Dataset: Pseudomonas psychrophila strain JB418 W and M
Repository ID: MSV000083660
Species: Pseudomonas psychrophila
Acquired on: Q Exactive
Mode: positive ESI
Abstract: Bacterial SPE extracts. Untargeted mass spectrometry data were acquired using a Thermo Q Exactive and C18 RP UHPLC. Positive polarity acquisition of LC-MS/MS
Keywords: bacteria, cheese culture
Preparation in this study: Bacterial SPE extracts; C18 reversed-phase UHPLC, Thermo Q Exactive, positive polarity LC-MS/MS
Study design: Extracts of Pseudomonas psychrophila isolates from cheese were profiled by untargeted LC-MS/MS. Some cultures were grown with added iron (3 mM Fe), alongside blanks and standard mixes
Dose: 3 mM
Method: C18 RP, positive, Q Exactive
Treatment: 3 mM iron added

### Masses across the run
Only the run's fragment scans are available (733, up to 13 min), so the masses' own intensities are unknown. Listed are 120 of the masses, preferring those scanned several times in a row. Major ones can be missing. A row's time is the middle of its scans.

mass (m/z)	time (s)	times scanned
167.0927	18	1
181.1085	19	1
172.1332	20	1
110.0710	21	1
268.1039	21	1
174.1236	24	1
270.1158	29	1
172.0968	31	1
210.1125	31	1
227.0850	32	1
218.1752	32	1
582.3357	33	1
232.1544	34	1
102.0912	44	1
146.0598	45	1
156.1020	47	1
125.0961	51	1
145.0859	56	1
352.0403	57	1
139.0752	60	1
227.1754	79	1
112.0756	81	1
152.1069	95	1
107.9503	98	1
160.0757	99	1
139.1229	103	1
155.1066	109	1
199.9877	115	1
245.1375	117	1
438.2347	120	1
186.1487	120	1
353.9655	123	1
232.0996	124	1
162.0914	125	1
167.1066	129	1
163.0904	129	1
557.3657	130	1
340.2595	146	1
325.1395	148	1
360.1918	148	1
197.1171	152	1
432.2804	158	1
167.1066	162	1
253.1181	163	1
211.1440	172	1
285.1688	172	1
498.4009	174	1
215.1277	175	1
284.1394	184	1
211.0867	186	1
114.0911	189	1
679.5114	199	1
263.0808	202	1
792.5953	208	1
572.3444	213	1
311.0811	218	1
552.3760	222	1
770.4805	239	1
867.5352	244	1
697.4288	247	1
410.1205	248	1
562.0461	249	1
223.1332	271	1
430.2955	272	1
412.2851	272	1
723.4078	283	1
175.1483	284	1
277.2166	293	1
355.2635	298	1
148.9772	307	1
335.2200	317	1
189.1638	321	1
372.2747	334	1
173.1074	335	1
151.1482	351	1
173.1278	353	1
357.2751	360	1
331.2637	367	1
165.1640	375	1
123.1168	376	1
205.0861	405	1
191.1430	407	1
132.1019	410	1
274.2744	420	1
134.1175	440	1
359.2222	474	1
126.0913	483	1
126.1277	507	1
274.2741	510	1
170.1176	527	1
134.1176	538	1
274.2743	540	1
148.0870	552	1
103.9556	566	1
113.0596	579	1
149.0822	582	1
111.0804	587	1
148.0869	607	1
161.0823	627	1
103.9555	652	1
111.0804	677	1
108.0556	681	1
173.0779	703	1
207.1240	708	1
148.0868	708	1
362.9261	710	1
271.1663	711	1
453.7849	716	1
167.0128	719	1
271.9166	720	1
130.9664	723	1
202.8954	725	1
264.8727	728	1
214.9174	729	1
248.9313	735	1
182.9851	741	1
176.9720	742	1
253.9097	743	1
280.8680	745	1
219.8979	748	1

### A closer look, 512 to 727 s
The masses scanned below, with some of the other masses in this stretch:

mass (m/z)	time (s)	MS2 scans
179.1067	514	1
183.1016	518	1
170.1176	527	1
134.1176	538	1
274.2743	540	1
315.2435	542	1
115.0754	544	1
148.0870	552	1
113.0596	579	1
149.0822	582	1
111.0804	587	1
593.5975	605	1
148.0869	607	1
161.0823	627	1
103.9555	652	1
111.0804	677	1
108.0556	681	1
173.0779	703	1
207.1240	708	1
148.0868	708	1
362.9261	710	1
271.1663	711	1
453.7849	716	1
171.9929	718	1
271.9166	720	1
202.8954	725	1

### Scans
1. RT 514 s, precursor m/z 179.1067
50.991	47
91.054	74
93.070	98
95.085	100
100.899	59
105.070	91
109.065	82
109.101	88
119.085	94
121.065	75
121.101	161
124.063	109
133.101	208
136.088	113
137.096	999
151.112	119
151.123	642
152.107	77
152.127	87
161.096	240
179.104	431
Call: C11H15O2+; most likely C11H14O2 as [M+H]+. No structure assigned. Estimated probability 0.89.
Fragment ions:
- 91.054: C7H7+
- 93.070: C7H9+
- 95.085: C7H11+
- 105.070: C8H9+
- 109.065: C7H9O+
- 109.101: C8H13+
- 119.085: C9H11+
- 121.065: C8H9O+
- 121.101: C9H13+
- 133.101: C10H13+
- 136.088: C9H12O+•
- 137.096: C9H13O+
- 151.112: C10H15O+
- 161.096: C11H13O+

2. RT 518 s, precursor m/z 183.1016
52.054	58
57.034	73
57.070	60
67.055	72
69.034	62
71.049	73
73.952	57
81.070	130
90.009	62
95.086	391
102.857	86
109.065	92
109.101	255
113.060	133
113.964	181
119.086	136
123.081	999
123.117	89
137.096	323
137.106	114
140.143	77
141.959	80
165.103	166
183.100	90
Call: C10H15O3+; most likely C10H14O3 as [M+H]+. No structure assigned. Estimated probability 0.79.
Fragment ions:
- 57.034: C3H5O+
- 57.070: C4H9+
- 67.055: C5H7+
- 69.034: C4H5O+
- 71.049: C4H7O+
- 81.070: C6H9+
- 95.086: C7H11+
- 109.065: C7H9O+
- 109.101: C8H13+
- 113.060: C6H9O2+
- 119.086: C9H11+
- 123.081: C8H11O+
- 137.096: C9H13O+
- 183.100: precursor

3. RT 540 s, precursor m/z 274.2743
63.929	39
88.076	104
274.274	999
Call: C16H36NO2+; most likely C16H35NO2 as [M+H]+. No structure assigned. A better scan would help confirm this. Estimated probability 0.88.
Candidates, with the chance of each:
- Lauryldiethanolamine, CCCCCCCCCCCCN(CCO)CCO as [M+H]+ (0.37)
- Palmitic acid, CCCCCCCCCCCCCCCC(=O)O as [M+NH4]+ (0.14)
- something else (0.49)
Fragment ions:
- 88.076: C4H10NO+
- 274.274: precursor

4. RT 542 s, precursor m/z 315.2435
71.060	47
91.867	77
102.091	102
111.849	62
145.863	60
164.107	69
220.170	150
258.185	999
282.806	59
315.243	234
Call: Best ion formula, uncertain: C20H31N2O+. Estimated probability 0.88.
Fragment ions:
- 71.060: C3H7N2+
- 102.091: C5H12NO+
- 164.107: C10H14NO+
- 220.170: C14H22NO+
- 258.185: C17H24NO+
- 315.243: precursor

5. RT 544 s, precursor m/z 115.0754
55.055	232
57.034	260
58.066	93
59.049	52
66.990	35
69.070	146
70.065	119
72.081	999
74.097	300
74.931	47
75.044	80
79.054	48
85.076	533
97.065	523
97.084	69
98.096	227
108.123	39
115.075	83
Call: Neutral losses: H2O to 97.065, CH2O2 to 69.070, C2H4O2 to 55.055. By mass alone: 97.065 C6H9O+, 85.076 C4H9N2+, 75.044 C3H7O2+, 70.065 C4H8N+, 69.070 C5H9+, 59.049 C3H7O+, 58.066 C3H8N+, 57.034 C3H5O+, 55.055 C4H7+.

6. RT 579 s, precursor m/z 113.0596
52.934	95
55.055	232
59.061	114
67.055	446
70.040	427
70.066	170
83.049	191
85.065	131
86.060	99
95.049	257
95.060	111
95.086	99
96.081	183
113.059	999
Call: Neutral losses: H2O to 95.049, CO to 85.065, CH2O to 83.049, CH2O2 to 67.055. By mass alone: 95.049 C6H7O+, 85.065 C5H9O+, 83.049 C5H7O+, 70.040 C2H4N3+, 67.055 C5H7+, 59.061 C2H7N2+, 55.055 C4H7+.

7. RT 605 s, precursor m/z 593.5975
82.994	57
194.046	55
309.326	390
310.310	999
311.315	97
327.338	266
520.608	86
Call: [M+H]+ of C38H76N2O2; probably CCCCCCCCCCCCCCCCCC(=O)NCCNC(=O)CCCCCCCCCCCCCCCCC or a near isomer. Estimated probability 0.75.
Fragment ions:
- 309.326: C20H41N2+
- 310.310: C20H40NO+
- 327.338: C20H43N2O+

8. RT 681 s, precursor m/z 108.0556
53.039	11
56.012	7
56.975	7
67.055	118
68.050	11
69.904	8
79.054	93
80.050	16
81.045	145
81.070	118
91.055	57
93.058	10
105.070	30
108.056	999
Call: Best ion formula, uncertain: C5H6N3+.

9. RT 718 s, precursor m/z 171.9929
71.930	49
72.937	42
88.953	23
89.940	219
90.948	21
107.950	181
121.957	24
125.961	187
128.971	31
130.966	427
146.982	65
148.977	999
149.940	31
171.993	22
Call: Reads as inorganic or metal-containing ion. Estimated probability 0.80.

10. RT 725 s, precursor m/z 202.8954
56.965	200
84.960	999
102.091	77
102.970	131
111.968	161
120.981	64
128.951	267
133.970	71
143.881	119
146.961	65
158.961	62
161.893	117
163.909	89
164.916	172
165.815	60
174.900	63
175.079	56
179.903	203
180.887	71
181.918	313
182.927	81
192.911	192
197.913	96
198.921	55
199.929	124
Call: Reads as inorganic or metal-containing ion. Estimated probability 0.65.

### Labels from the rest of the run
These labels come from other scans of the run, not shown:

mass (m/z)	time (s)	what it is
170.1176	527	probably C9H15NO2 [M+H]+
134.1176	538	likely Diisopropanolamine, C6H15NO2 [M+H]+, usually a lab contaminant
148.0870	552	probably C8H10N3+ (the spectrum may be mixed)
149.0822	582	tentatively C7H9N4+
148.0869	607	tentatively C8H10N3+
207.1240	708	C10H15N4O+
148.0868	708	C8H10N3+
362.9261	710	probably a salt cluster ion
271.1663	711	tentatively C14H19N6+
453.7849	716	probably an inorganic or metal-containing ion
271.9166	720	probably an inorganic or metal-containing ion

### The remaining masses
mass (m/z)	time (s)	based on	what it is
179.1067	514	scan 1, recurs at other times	probably C11H14O2 [M+H]+ (perhaps background, or a peak's tail)
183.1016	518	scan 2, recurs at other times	probably C10H14O3 [M+H]+ (perhaps background, or a peak's tail)
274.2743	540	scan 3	probably C16H35NO2 [M+H]+
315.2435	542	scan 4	tentatively C20H31N2O+
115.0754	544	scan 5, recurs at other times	unlabelled (perhaps background, or a peak's tail)
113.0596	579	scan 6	unlabelled
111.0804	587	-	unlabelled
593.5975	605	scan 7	likely CCCCCCCCCCCCCCCCCC(=O)NCCNC(=O)CCCCCCCCCCCCCCCCC or an isomer, C38H76N2O2 [M+H]+, usually a lab contaminant
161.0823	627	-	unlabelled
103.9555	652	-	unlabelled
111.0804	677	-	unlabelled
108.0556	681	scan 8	tentatively C5H6N3+
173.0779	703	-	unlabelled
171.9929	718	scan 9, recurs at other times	probably an inorganic or metal-containing ion (perhaps background, or a peak's tail)
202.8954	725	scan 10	probably an inorganic or metal-containing ion